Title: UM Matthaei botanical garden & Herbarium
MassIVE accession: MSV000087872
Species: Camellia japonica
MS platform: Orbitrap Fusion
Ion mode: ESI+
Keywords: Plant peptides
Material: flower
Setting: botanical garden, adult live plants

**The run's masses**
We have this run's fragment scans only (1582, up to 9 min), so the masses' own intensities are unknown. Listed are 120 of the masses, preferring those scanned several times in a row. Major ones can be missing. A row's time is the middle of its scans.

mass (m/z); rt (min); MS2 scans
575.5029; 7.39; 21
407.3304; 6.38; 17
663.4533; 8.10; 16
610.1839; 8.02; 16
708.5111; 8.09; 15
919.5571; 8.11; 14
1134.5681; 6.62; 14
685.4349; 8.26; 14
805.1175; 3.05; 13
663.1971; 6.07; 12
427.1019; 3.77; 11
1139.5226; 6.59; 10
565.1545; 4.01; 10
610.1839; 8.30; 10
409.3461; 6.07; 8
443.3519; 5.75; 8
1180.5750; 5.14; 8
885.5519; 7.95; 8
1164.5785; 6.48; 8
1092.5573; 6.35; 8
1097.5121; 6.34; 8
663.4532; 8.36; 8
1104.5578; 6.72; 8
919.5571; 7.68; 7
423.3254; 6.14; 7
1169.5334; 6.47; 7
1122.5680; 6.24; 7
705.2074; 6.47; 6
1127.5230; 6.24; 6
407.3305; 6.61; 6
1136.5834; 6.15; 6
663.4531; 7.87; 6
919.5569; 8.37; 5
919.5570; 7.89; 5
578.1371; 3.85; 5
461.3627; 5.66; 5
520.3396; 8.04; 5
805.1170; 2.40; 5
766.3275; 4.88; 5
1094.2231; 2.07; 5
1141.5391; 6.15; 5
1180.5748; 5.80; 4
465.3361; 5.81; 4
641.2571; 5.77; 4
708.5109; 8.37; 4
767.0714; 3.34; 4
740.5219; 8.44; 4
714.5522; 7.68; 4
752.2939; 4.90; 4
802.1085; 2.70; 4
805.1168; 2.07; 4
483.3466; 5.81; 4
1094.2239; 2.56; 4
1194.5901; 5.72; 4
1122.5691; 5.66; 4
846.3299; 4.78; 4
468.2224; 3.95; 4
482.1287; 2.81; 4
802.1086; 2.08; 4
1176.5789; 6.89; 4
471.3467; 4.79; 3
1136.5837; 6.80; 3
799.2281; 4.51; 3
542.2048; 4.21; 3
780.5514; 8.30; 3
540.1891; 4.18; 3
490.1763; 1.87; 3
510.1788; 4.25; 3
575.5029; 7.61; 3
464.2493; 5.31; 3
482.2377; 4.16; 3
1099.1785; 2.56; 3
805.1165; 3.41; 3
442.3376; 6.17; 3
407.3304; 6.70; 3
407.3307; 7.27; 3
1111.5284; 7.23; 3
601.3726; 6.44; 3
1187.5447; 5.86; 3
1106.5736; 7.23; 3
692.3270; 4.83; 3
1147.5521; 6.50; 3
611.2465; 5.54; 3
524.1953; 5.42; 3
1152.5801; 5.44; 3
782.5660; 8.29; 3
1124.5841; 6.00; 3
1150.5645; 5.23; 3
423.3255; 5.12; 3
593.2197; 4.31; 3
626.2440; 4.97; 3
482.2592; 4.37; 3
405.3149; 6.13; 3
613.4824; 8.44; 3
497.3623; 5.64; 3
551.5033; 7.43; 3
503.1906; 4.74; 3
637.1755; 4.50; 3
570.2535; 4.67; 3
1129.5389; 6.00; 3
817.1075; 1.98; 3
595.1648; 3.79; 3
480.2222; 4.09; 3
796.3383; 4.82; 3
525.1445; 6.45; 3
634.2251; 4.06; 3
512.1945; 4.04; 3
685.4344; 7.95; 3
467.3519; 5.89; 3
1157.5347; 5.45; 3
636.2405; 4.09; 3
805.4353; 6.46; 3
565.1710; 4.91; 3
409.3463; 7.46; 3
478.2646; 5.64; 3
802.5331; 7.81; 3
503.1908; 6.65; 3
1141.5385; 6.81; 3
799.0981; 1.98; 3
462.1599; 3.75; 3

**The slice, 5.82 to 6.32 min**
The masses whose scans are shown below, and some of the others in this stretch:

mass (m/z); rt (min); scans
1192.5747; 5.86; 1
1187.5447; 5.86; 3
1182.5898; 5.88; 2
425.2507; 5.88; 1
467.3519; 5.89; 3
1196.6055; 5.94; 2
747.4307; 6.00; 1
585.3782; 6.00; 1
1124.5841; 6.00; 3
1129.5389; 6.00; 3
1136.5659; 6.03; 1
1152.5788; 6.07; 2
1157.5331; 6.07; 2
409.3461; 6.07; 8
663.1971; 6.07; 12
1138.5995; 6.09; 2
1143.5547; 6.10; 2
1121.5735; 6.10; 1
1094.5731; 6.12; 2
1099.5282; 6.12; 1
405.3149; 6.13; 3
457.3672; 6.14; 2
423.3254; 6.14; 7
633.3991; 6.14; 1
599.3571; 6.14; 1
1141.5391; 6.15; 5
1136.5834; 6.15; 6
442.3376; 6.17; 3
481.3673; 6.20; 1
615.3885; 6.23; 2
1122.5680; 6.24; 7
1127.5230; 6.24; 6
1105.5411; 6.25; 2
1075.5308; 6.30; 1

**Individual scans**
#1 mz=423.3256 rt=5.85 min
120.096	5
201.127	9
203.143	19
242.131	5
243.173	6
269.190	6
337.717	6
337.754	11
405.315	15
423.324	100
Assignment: Best ion formula, uncertain: C29H43O2+. Possibly formed in the source.
Assigned peaks:
201.127 = C14H17O+
203.143 = C14H19O+
242.131 = C16H18O2+•
269.190 = C19H25O+
405.315 = C29H41O+ (loss of H2O)
423.324 = C29H43O2+ precursor

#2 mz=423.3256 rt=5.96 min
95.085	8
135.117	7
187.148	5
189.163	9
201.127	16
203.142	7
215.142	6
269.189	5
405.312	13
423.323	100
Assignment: Small ions: 135.117 C10H15+, 95.085 C7H11+. No confident formula. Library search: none.

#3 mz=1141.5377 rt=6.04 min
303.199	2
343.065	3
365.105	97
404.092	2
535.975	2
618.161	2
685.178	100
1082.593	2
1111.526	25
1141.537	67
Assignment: Tentatively CC1(C)CCC2(CO)C(=O)CC3(C)C(=CCC4C5(C)CCC(OC6OC(C(=O)O)C(O)C(OC7OC(CO)C(O)C(O)C7OC7OC(CO)C(O)C(O)C7O)C6OC6OC(CO)C(O)C(O)C6O)C(C)(C)C5CCC43C)C2C1 or a related isomer (C54H86O24, [M+Na]+). Likely class: Organooxygen compounds.
Assigned peaks:
365.105 = C12H22NaO11+
685.178 = C24H38NaO21+
1141.537 = C54H86NaO24+ precursor
Candidates for C54H86O24 [M+Na]+, with the chance of each:
CC1(C)CCC2(CO)C(=O)CC3(C)C(=CCC4C5(C)CCC(OC6OC(C(=O)O)C(O)C(OC7OC(CO)C(O)C(O)C7OC7OC(CO)C(O)C(O)C7O)C6OC6OC(CO)C(O)C(O)C6O)C(C)(C)C5CCC43C)C2C1 0.14
other 0.86

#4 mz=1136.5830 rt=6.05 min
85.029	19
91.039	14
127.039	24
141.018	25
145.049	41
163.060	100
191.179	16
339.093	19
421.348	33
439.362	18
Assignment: Appears at about the same time as scan 3, and the two masses fit one molecule, C54H86O24, as [M+Na]+ there and [M+NH4]+ here. Without that clue: Tentatively Calendulaglycoside A, CC1(C)CCC2(C(=O)OC3OC(CO)C(O)C(O)C3O)CCC3(C)C(=CCC4C5(C)CCC(OC6OC(C(=O)O)C(O)C(OC7OC(CO)C(O)C(O)C7O)C6OC6OC(CO)C(O)C(O)C6O)C(C)(C)C5CCC43C)C2C1 or a related isomer (C54H86O24, [M+NH4]+).
Assigned peaks:
85.029 = C4H5O2+
91.039 = C3H7O3+
127.039 = C6H7O3+
141.018 = C6H5O4+
145.049 = C6H9O4+
163.060 = C6H11O5+
191.179 = C14H23+
339.093 = C12H19O11+
421.348 = C30H45O+
Candidates for C54H86O24 [M+NH4]+, with the chance of each:
Calendulaglycoside A, CC1(C)CCC2(C(=O)OC3OC(CO)C(O)C(O)C3O)CCC3(C)C(=CCC4C5(C)CCC(OC6OC(C(=O)O)C(O)C(OC7OC(CO)C(O)C(O)C7O)C6OC6OC(CO)C(O)C(O)C6O)C(C)(C)C5CCC43C)C2C1 0.14
CC1(C)CCC2(C(=O)OC3OC(CO)C(O)C(O)C3O)CCC3(C)C(=CCC4C5(C)CCC(OC6OC(C(=O)O)C(OC7OC(CO)C(O)C(O)C7O)C(OC7OC(CO)C(O)C(O)C7O)C6O)C(C)(C)C5CCC43C)C2C1 0.13
CC1(C)CCC2(CO)C(=O)CC3(C)C(=CCC4C5(C)CCC(OC6OC(C(=O)O)C(O)C(OC7OC(CO)C(O)C(O)C7OC7OC(CO)C(O)C(O)C7O)C6OC6OC(CO)C(O)C(O)C6O)C(C)(C)C5CCC43C)C2C1 0.12
Sandrosaponin IX, CC1(C)CCC2(C(=O)OC3OC(CO)C(O)C(O)C3O)CCC3(C)C(=CCC4C5(C)CCC(OC6OC(C(=O)O)C(O)C(O)C6OC6OC(CO)C(O)C(O)C6OC6OC(CO)C(O)C(O)C6O)C(C)(C)C5CCC43C)C2C1 0.11
other 0.50

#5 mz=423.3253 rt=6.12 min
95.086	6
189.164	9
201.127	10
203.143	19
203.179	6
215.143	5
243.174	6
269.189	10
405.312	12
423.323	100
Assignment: Small ions: 95.086 C7H11+. No confident formula. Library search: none.

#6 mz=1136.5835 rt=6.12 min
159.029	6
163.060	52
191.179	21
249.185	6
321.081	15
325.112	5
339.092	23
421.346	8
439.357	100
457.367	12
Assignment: Comes out with scan 3, and the two masses fit one molecule, C54H86O24, as [M+Na]+ there and [M+NH4]+ here. That would make the ion C54H90NO24+.
Assigned peaks:
159.029 = C6H7O5+
163.060 = C6H11O5+
191.179 = C14H23+
249.185 = C16H25O2+
321.081 = C12H17O10+
325.112 = C12H21O10+
339.092 = C12H19O11+
421.346 = C30H45O+
439.357 = C30H47O2+
457.367 = C30H49O3+
Candidates for C54H86O24 [M+NH4]+, with the chance of each:
CC1(C)CCC2(CO)C(=O)CC3(C)C(=CCC4C5(C)CCC(OC6OC(C(=O)O)C(O)C(OC7OC(CO)C(O)C(O)C7OC7OC(CO)C(O)C(O)C7O)C6OC6OC(CO)C(O)C(O)C6O)C(C)(C)C5CCC43C)C2C1 0.07
Calendulaglycoside A, CC1(C)CCC2(C(=O)OC3OC(CO)C(O)C(O)C3O)CCC3(C)C(=CCC4C5(C)CCC(OC6OC(C(=O)O)C(O)C(OC7OC(CO)C(O)C(O)C7O)C6OC6OC(CO)C(O)C(O)C6O)C(C)(C)C5CCC43C)C2C1 0.06
Sandrosaponin IX, CC1(C)CCC2(C(=O)OC3OC(CO)C(O)C(O)C3O)CCC3(C)C(=CCC4C5(C)CCC(OC6OC(C(=O)O)C(O)C(O)C6OC6OC(CO)C(O)C(O)C6OC6OC(CO)C(O)C(O)C6O)C(C)(C)C5CCC43C)C2C1 0.05
CC1(C)CCC2(C(=O)OC3OC(CO)C(O)C(O)C3O)CCC3(C)C(=CCC4C5(C)CCC(OC6OC(C(=O)O)C(O)C(O)C6OC6OC(CO)C(OC7OC(CO)C(O)C(O)C7O)C(O)C6O)C(C)(C)C5CCC43C)C2C1 0.04
other 0.78

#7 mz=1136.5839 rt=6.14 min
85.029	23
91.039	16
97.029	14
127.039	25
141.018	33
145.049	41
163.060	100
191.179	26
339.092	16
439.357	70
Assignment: Elutes with scan 3, and together they fit one molecule, C54H86O24, as [M+Na]+ there and [M+NH4]+ here. Without that clue: C54H86O24, [M+NH4]+, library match (level 2). SMILES CC1(C)CCC2(C(=O)OC3OC(CO)C(O)C(O)C3O)CCC3(C)C(=CCC4C5(C)CCC(OC6OC(C(=O)O)C(OC7OC(CO)C(O)C(O)C7O)C(OC7OC(CO)C(O)C(O)C7O)C6O)C(C)(C)C5CCC43C)C2C1 Stereochemistry is not determined.
Assigned peaks:
85.029 = C4H5O2+
97.029 = C5H5O2+
127.039 = C6H7O3+
141.018 = C6H5O4+
145.049 = C6H9O4+
163.060 = C6H11O5+
191.179 = C14H23+
339.092 = C12H19O11+
439.357 = C30H47O2+

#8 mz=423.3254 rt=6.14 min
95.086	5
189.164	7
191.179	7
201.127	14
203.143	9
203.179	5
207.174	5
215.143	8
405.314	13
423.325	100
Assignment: Composition C29H43O2+; not identified further.
Assigned peaks:
95.086 = C7H11+
189.164 = C14H21+
191.179 = C14H23+
201.127 = C14H17O+
203.143 = C14H19O+
203.179 = C15H23+
207.174 = C14H23O+
215.143 = C15H19O+
405.314 = C29H41O+ (loss of H2O)
423.325 = C29H43O2+ precursor

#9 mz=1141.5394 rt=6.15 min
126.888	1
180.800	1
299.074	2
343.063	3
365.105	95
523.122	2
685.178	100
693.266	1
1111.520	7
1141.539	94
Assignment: Elutes with scan 7, and the two masses fit one molecule, C54H86O24, as [M+NH4]+ there and [M+Na]+ here. Going by this scan only: Tentatively CC1(C)CCC2(CO)C(=O)CC3(C)C(=CCC4C5(C)CCC(OC6OC(C(=O)O)C(O)C(OC7OC(CO)C(O)C(O)C7OC7OC(CO)C(O)C(O)C7O)C6OC6OC(CO)C(O)C(O)C6O)C(C)(C)C5CCC43C)C2C1 or a related isomer (C54H86O24, [M+Na]+).
Assigned peaks:
365.105 = C12H22NaO11+
685.178 = C24H38NaO21+
1141.539 = C54H86NaO24+ precursor
Candidates for C54H86O24 [M+Na]+, with the chance of each:
CC1(C)CCC2(CO)C(=O)CC3(C)C(=CCC4C5(C)CCC(OC6OC(C(=O)O)C(O)C(OC7OC(CO)C(O)C(O)C7OC7OC(CO)C(O)C(O)C7O)C6OC6OC(CO)C(O)C(O)C6O)C(C)(C)C5CCC43C)C2C1 0.14
other 0.86

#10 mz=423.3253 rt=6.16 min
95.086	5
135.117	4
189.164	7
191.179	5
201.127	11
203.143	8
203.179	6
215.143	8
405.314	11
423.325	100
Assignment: Composition C29H43O2+; not identified further.
Assigned peaks:
95.086 = C7H11+
135.117 = C10H15+
189.164 = C14H21+
191.179 = C14H23+
201.127 = C14H17O+
203.143 = C14H19O+
203.179 = C15H23+
215.143 = C15H19O+
405.314 = C29H41O+ (loss of H2O)
423.325 = C29H43O2+ precursor

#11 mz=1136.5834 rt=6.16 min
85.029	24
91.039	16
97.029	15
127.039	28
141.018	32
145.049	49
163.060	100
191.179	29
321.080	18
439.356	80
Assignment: Appears at about the same time as scan 3, and together they fit one molecule, C54H86O24, as [M+Na]+ there and [M+NH4]+ here. Going by this scan only: Tentatively Calendulaglycoside A, CC1(C)CCC2(C(=O)OC3OC(CO)C(O)C(O)C3O)CCC3(C)C(=CCC4C5(C)CCC(OC6OC(C(=O)O)C(O)C(OC7OC(CO)C(O)C(O)C7O)C6OC6OC(CO)C(O)C(O)C6O)C(C)(C)C5CCC43C)C2C1 or a related isomer (C54H86O24, [M+NH4]+). Likely class: Prenol lipids.
Assigned peaks:
85.029 = C4H5O2+
91.039 = C3H7O3+
97.029 = C5H5O2+
127.039 = C6H7O3+
141.018 = C6H5O4+
145.049 = C6H9O4+
163.060 = C6H11O5+
191.179 = C14H23+
439.356 = C30H47O2+
Candidates for C54H86O24 [M+NH4]+, with the chance of each:
Calendulaglycoside A, CC1(C)CCC2(C(=O)OC3OC(CO)C(O)C(O)C3O)CCC3(C)C(=CCC4C5(C)CCC(OC6OC(C(=O)O)C(O)C(OC7OC(CO)C(O)C(O)C7O)C6OC6OC(CO)C(O)C(O)C6O)C(C)(C)C5CCC43C)C2C1 0.14
CC1(C)CCC2(C(=O)OC3OC(CO)C(O)C(O)C3O)CCC3(C)C(=CCC4C5(C)CCC(OC6OC(C(=O)O)C(OC7OC(CO)C(O)C(O)C7O)C(OC7OC(CO)C(O)C(O)C7O)C6O)C(C)(C)C5CCC43C)C2C1 0.13
CC1(C)CCC2(CO)C(=O)CC3(C)C(=CCC4C5(C)CCC(OC6OC(C(=O)O)C(O)C(OC7OC(CO)C(O)C(O)C7OC7OC(CO)C(O)C(O)C7O)C6OC6OC(CO)C(O)C(O)C6O)C(C)(C)C5CCC43C)C2C1 0.12
Sandrosaponin IX, CC1(C)CCC2(C(=O)OC3OC(CO)C(O)C(O)C3O)CCC3(C)C(=CCC4C5(C)CCC(OC6OC(C(=O)O)C(O)C(O)C6OC6OC(CO)C(O)C(O)C6OC6OC(CO)C(O)C(O)C6O)C(C)(C)C5CCC43C)C2C1 0.11
other 0.50

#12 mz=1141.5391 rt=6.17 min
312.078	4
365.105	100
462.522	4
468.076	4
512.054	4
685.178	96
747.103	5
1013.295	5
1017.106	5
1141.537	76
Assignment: Elutes with scan 7, and together they fit one molecule, C54H86O24, as [M+NH4]+ there and [M+Na]+ here. That would make the ion C54H86NaO24+.
Assigned peaks:
365.105 = C12H22NaO11+
685.178 = C24H38NaO21+
1141.537 = C54H86NaO24+ precursor
Candidates for C54H86O24 [M+Na]+, with the chance of each:
Camellioside F, CC1(C)CCC2(C=O)C(O)CC3(C)C(=CCC4C5(C)CCC(OC6OC(C(=O)O)C(O)C(OC7OC(CO)C(O)C(O)C7OC7OC(CO)C(O)C(O)C7O)C6OC6OC(CO)C(O)C(O)C6O)C(C)(C)C5CCC43C)C2C1 0.04
CC1OC(OC2C(CO)OC(OCC3OC(OC(=O)C45CCC(C)(C)CC4C4=CCC6C7(C)CCC(OC8OC(C(=O)O)C(O)C(O)C8O)C(C)(CO)C7CCC6(C)C4(C)CC5)C(O)C(O)C3O)C(O)C2O)C(O)C(O)C1O 0.04
CC1(C)CCC2(C(=O)OC3OC(COC4OC(CO)C(O)C(O)C4O)C(O)C(O)C3O)CCC3(C)C(=CCC4C5(C)CCC(OC6OC(C(=O)O)C(O)C(O)C6OC6OC(CO)C(O)C(O)C6O)C(C)(C)C5CCC43C)C2C1 0.03
CC1(C)CCC2(C(=O)OC3OC(COC4OC(C(=O)O)C(O)C(O)C4O)C(O)C(O)C3O)CCC3(C)C(=CCC4C5(C)CCC(OC6OC(CO)C(O)C(OC7OC(CO)C(O)C(O)C7O)C6O)C(C)(C)C5CCC43C)C2C1 (in silico) 0.03
other 0.86

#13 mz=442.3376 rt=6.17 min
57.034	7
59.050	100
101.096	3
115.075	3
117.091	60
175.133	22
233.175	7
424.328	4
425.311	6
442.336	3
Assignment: [M+NH4]+ of C21H44O8, probably PPG (7), CC(O)COC(C)COC(C)COC(C)COC(C)COC(C)COC(C)CO.
Assigned peaks:
57.034 = C3H5O+
59.050 = C3H7O+
117.091 = C6H13O2+
175.133 = C9H19O3+
233.175 = C12H25O4+
425.311 = C21H45O8+ (loss of NH3)
442.336 = C21H48NO8+ precursor
Candidates for C21H44O8 [M+NH4]+, with the chance of each:
PPG (7), CC(O)COC(C)COC(C)COC(C)COC(C)COC(C)COC(C)CO 0.86
CC(O)COCC(C)OCC(C)OCC(C)OCC(C)OCC(C)OCC(C)O 0.03
other 0.11

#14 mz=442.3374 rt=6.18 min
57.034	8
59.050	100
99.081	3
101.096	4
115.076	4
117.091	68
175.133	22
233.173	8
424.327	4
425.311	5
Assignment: [M+NH4]+ of C21H44O8, probably PPG (7), CC(O)COC(C)COC(C)COC(C)COC(C)COC(C)COC(C)CO. Likely class: Organooxygen compounds.
Assigned peaks:
57.034 = C3H5O+
59.050 = C3H7O+
115.076 = C6H11O2+
117.091 = C6H13O2+
175.133 = C9H19O3+
425.311 = C21H45O8+ (loss of NH3)
Candidates for C21H44O8 [M+NH4]+, with the chance of each:
PPG (7), CC(O)COC(C)COC(C)COC(C)COC(C)COC(C)COC(C)CO 0.86
CC(O)COCC(C)OCC(C)OCC(C)OCC(C)OCC(C)OCC(C)O 0.03
other 0.11

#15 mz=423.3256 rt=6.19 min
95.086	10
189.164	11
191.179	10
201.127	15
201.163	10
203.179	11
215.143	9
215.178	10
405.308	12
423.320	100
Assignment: Small ions: 95.086 C7H11+. No confident formula. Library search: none.

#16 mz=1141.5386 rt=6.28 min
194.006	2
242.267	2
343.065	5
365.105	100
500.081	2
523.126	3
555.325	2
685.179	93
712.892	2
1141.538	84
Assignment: Appears at about the same time as scan 7, and together they fit one molecule, C54H86O24, as [M+NH4]+ there and [M+Na]+ here. Going by this scan only: Tentatively CC1(C)CCC2(CO)C(=O)CC3(C)C(=CCC4C5(C)CCC(OC6OC(C(=O)O)C(O)C(OC7OC(CO)C(O)C(O)C7OC7OC(CO)C(O)C(O)C7O)C6OC6OC(CO)C(O)C(O)C6O)C(C)(C)C5CCC43C)C2C1 or a related isomer (C54H86O24, [M+Na]+). Likely class: Organooxygen compounds.
Assigned peaks:
343.065 = C12H16NaO10+
365.105 = C12H22NaO11+
685.179 = C24H38NaO21+
1141.538 = C54H86NaO24+ precursor
Candidates for C54H86O24 [M+Na]+, with the chance of each:
CC1(C)CCC2(CO)C(=O)CC3(C)C(=CCC4C5(C)CCC(OC6OC(C(=O)O)C(O)C(OC7OC(CO)C(O)C(O)C7OC7OC(CO)C(O)C(O)C7O)C6OC6OC(CO)C(O)C(O)C6O)C(C)(C)C5CCC43C)C2C1 0.14
other 0.86

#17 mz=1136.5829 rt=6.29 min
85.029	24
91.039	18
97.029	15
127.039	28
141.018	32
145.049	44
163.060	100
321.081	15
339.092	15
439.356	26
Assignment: This mass peaks at the same time as that of scan 3, and together they fit one molecule, C54H86O24, as [M+Na]+ there and [M+NH4]+ here. From this scan alone: Tentatively Calendulaglycoside A, CC1(C)CCC2(C(=O)OC3OC(CO)C(O)C(O)C3O)CCC3(C)C(=CCC4C5(C)CCC(OC6OC(C(=O)O)C(O)C(OC7OC(CO)C(O)C(O)C7O)C6OC6OC(CO)C(O)C(O)C6O)C(C)(C)C5CCC43C)C2C1 or a related isomer (C54H86O24, [M+NH4]+).
Assigned peaks:
85.029 = C4H5O2+
91.039 = C3H7O3+
97.029 = C5H5O2+
127.039 = C6H7O3+
141.018 = C6H5O4+
145.049 = C6H9O4+
163.060 = C6H11O5+
321.081 = C12H17O10+
339.092 = C12H19O11+
439.356 = C30H47O2+
Candidates for C54H86O24 [M+NH4]+, with the chance of each:
Calendulaglycoside A, CC1(C)CCC2(C(=O)OC3OC(CO)C(O)C(O)C3O)CCC3(C)C(=CCC4C5(C)CCC(OC6OC(C(=O)O)C(O)C(OC7OC(CO)C(O)C(O)C7O)C6OC6OC(CO)C(O)C(O)C6O)C(C)(C)C5CCC43C)C2C1 0.14
CC1(C)CCC2(C(=O)OC3OC(CO)C(O)C(O)C3O)CCC3(C)C(=CCC4C5(C)CCC(OC6OC(C(=O)O)C(OC7OC(CO)C(O)C(O)C7O)C(OC7OC(CO)C(O)C(O)C7O)C6O)C(C)(C)C5CCC43C)C2C1 0.13
CC1(C)CCC2(CO)C(=O)CC3(C)C(=CCC4C5(C)CCC(OC6OC(C(=O)O)C(O)C(OC7OC(CO)C(O)C(O)C7OC7OC(CO)C(O)C(O)C7O)C6OC6OC(CO)C(O)C(O)C6O)C(C)(C)C5CCC43C)C2C1 0.12
Sandrosaponin IX, CC1(C)CCC2(C(=O)OC3OC(CO)C(O)C(O)C3O)CCC3(C)C(=CCC4C5(C)CCC(OC6OC(C(=O)O)C(O)C(O)C6OC6OC(CO)C(O)C(O)C6OC6OC(CO)C(O)C(O)C6O)C(C)(C)C5CCC43C)C2C1 0.11
other 0.50

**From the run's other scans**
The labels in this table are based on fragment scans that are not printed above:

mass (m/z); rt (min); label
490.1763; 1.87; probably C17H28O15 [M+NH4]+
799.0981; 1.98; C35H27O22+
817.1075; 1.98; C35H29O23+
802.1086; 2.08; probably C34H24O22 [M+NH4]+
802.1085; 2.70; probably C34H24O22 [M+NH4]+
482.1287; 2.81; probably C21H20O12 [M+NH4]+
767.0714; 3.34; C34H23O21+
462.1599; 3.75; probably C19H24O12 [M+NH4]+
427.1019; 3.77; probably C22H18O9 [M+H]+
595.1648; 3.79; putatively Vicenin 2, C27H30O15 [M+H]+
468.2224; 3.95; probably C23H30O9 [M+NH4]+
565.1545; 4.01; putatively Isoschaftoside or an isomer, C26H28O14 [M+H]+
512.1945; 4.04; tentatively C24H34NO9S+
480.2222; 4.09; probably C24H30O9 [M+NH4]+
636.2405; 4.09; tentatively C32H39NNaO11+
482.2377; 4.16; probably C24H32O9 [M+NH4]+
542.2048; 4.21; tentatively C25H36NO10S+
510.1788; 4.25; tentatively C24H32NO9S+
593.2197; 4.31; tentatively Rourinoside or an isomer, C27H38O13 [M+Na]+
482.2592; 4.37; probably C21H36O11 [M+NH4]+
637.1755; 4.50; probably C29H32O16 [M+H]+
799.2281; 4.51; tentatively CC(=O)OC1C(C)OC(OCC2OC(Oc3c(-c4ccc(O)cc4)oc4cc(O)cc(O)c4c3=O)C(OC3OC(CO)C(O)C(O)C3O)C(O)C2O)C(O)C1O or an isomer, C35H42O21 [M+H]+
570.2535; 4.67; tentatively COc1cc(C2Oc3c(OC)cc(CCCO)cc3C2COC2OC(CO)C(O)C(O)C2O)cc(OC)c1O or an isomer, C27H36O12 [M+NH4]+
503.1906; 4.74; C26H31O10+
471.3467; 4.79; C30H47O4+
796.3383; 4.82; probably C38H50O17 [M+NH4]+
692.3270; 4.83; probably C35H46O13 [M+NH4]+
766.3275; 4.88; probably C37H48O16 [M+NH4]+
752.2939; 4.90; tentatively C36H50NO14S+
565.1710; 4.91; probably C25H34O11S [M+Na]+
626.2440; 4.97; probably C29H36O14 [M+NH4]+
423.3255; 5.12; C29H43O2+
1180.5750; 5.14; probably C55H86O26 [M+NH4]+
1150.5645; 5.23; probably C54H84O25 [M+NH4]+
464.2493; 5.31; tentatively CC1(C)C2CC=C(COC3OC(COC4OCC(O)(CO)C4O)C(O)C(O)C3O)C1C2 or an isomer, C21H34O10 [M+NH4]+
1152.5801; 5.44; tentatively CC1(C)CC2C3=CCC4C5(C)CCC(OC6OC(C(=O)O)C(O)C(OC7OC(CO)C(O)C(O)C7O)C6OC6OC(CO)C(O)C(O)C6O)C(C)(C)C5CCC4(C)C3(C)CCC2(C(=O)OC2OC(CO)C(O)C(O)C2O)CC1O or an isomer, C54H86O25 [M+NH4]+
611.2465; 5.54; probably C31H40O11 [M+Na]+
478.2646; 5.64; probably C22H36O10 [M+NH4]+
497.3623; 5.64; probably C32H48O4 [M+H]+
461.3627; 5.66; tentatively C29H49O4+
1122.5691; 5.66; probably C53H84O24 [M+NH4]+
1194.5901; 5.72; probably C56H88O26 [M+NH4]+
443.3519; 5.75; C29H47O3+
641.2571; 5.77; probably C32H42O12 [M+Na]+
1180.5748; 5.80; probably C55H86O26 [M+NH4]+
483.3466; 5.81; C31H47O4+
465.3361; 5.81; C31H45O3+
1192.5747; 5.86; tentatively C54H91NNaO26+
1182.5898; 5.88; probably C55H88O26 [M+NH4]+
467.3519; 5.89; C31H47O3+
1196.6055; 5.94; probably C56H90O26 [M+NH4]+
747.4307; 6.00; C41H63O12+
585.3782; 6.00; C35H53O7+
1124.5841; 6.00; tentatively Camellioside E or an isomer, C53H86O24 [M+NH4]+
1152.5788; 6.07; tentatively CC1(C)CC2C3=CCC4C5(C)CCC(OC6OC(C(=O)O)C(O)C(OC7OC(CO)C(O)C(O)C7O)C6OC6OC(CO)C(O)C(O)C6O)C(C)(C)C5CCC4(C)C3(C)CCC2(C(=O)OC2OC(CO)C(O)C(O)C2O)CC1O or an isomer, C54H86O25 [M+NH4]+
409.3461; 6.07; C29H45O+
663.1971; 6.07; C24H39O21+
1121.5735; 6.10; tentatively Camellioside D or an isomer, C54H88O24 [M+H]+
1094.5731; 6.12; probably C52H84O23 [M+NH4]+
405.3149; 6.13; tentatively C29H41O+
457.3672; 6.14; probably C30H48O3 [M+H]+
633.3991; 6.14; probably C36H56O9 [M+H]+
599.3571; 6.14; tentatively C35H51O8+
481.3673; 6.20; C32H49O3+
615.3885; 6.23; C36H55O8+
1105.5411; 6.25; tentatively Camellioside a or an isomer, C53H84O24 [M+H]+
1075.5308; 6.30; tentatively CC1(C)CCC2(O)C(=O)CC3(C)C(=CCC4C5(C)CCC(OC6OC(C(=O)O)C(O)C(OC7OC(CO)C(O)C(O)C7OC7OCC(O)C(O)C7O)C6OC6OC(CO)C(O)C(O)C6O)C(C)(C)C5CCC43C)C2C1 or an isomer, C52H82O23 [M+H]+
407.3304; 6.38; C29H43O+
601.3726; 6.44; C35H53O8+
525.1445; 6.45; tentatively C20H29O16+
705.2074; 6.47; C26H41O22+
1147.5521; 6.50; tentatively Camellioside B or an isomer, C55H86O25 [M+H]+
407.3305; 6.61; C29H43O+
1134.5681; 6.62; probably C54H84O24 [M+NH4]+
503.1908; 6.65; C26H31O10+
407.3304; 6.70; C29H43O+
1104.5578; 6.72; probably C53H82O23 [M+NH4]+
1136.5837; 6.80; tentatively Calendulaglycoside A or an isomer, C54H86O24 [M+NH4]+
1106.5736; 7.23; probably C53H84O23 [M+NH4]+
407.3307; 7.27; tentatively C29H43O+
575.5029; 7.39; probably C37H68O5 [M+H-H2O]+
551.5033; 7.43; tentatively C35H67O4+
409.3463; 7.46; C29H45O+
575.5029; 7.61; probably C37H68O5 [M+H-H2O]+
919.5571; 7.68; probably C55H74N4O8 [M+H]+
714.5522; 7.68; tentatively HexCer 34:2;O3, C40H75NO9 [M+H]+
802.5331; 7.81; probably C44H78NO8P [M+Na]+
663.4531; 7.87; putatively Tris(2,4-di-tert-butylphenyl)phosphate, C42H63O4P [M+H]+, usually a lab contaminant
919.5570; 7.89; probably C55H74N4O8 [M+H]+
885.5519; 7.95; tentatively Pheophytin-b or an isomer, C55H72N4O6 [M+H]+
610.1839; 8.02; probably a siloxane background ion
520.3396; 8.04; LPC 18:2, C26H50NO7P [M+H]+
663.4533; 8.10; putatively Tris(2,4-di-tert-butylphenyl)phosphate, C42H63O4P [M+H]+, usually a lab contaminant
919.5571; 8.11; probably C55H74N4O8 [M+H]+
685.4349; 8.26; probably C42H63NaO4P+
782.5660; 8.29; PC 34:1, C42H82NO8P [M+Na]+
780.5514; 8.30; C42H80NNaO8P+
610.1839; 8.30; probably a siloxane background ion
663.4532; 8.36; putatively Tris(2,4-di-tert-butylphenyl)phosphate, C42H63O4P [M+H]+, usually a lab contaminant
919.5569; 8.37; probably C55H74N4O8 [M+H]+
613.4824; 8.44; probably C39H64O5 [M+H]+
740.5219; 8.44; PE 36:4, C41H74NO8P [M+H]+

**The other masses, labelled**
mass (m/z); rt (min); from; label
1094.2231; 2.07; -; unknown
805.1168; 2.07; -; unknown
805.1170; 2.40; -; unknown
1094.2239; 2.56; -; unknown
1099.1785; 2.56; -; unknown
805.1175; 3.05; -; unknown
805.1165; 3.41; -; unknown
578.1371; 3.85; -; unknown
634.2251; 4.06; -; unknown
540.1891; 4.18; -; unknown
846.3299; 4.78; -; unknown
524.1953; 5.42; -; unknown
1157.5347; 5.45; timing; probably [M+Na]+ of the molecule that gives 1152.5801 (C54H86O25)
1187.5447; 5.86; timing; probably [M+Na]+ of the molecule that gives 1182.5898 (C55H88O26)
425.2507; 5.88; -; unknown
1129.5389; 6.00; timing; probably [M+Na]+ of the molecule that gives 1124.5841 (tentatively Camellioside E or an isomer)
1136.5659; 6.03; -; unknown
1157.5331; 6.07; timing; probably [M+Na]+ of the molecule that gives 1152.5788 (C54H86O25)
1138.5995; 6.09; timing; probably [M+NH4]+ of the molecule that gives 1121.5735 (tentatively Camellioside D or an isomer)
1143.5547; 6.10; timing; probably [M+Na]+ of the molecule that gives 1121.5735 (tentatively Camellioside D or an isomer)
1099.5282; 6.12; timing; probably [M+Na]+ of the molecule that gives 1094.5731 (C52H84O23)
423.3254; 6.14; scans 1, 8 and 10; tentatively C29H43O2+
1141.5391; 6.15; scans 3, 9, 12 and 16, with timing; tentatively CC1(C)CCC2(CO)C(=O)CC3(C)C(=CCC4C5(C)CCC(OC6OC(C(=O)O)C(O)C(OC7OC(CO)C(O)C(O)C7OC7OC(CO)C(O)C(O)C7O)C6OC6OC(CO)C(O)C(O)C6O)C(C)(C)C5CCC43C)C2C1 or an isomer, C54H86O24 [M+Na]+, though it may just be [M+Na]+ of the molecule that gives 1136.5834 (C54H86O24)
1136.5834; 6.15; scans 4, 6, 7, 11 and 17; putatively CC1(C)CCC2(C(=O)OC3OC(CO)C(O)C(O)C3O)CCC3(C)C(=CCC4C5(C)CCC(OC6OC(C(=O)O)C(OC7OC(CO)C(O)C(O)C7O)C(OC7OC(CO)C(O)C(O)C7O)C6O)C(C)(C)C5CCC43C)C2C1 or an isomer, C54H86O24 [M+NH4]+
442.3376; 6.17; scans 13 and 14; likely PPG (7), C21H44O8 [M+NH4]+, usually a lab contaminant
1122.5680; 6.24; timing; probably [M+NH4]+ of the molecule that gives 1105.5411 (tentatively Camellioside a or an isomer)
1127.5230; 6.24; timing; probably [M+Na]+ of the molecule that gives 1105.5411 (tentatively Camellioside a or an isomer)
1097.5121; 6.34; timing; probably [M+Na]+ of the molecule that gives 1075.5308 (C52H82O23)
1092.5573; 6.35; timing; probably [M+NH4]+ of the molecule that gives 1075.5308 (C52H82O23)
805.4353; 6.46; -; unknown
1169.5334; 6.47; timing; probably [M+Na]+ of the molecule that gives 1147.5521 (tentatively Camellioside B or an isomer)
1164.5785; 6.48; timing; probably [M+NH4]+ of the molecule that gives 1147.5521 (tentatively Camellioside B or an isomer)
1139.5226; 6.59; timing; probably [M+Na]+ of the molecule that gives 1134.5681 (C54H84O24)
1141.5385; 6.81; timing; probably [M+Na]+ of the molecule that gives 1136.5837 (tentatively Calendulaglycoside A or an isomer)
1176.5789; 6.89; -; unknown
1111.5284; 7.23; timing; probably [M+Na]+ of the molecule that gives 1106.5736 (C53H84O23)
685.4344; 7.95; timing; probably [M+Na]+ of the molecule that gives 663.4531 (putatively Tris(2,4-di-tert-butylphenyl)phosphate), usually a lab contaminant
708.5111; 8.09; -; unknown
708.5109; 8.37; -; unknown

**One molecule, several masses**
- At 5.44 min, 2 masses probably come from one molecule, tentatively CC1(C)CC2C3=CCC4C5(C)CCC(OC6OC(C(=O)O)C(O)C(OC7OC(CO)C(O)C(O)C7O)C6OC6OC(CO)C(O)C(O)C6O)C(C)(C)C5CCC4(C)C3(C)CCC2(C(=O)OC2OC(CO)C(O)C(O)C2O)CC1O or an isomer (C54H86O25): 1152.5801 [M+NH4]+ and 1157.5347 [M+Na]+.
- At 5.88 min, 2 masses probably come from one molecule, C55H88O26: 1182.5898 [M+NH4]+ and 1187.5447 [M+Na]+.
- At 6.00 min, 2 masses probably come from one molecule, tentatively Camellioside E or an isomer (C53H86O24): 1124.5841 [M+NH4]+ and 1129.5389 [M+Na]+.
- At 6.07 min, 2 masses probably come from one molecule, tentatively CC1(C)CC2C3=CCC4C5(C)CCC(OC6OC(C(=O)O)C(O)C(OC7OC(CO)C(O)C(O)C7O)C6OC6OC(CO)C(O)C(O)C6O)C(C)(C)C5CCC4(C)C3(C)CCC2(C(=O)OC2OC(CO)C(O)C(O)C2O)CC1O or an isomer (C54H86O25): 1152.5788 [M+NH4]+ and 1157.5331 [M+Na]+.
- At 6.10 min, 3 masses probably come from one molecule, tentatively Camellioside D or an isomer (C54H88O24): 1121.5735 [M+H]+, 1143.5547 [M+Na]+ and 1138.5995 [M+NH4]+.
- At 6.12 min, 2 masses probably come from one molecule, C52H84O23: 1094.5731 [M+NH4]+ and 1099.5282 [M+Na]+.
- At 6.25 min, 3 masses probably come from one molecule, tentatively Camellioside a or an isomer (C53H84O24): 1105.5411 [M+H]+, 1127.5230 [M+Na]+ and 1122.5680 [M+NH4]+.
- At 6.30 min, 3 masses probably come from one molecule, tentatively CC1(C)CCC2(O)C(=O)CC3(C)C(=CCC4C5(C)CCC(OC6OC(C(=O)O)C(O)C(OC7OC(CO)C(O)C(O)C7OC7OCC(O)C(O)C7O)C6OC6OC(CO)C(O)C(O)C6O)C(C)(C)C5CCC43C)C2C1 or an isomer (C52H82O23): 1075.5308 [M+H]+, 1097.5121 [M+Na]+ and 1092.5573 [M+NH4]+.
- At 6.50 min, 3 masses probably come from one molecule, tentatively Camellioside B or an isomer (C55H86O25): 1147.5521 [M+H]+, 1169.5334 [M+Na]+ and 1164.5785 [M+NH4]+.
- At 6.62 min, 2 masses probably come from one molecule, C54H84O24: 1134.5681 [M+NH4]+ and 1139.5226 [M+Na]+.
- At 6.80 min, 2 masses probably come from one molecule, tentatively Calendulaglycoside A or an isomer (C54H86O24): 1136.5837 [M+NH4]+ and 1141.5385 [M+Na]+.
- At 7.23 min, 2 masses probably come from one molecule, C53H84O23: 1106.5736 [M+NH4]+ and 1111.5284 [M+Na]+.
- At 7.87 min, 2 masses probably come from one molecule, putatively Tris(2,4-di-tert-butylphenyl)phosphate (C42H63O4P), usually a lab contaminant: 663.4531 [M+H]+ and 685.4344 [M+Na]+.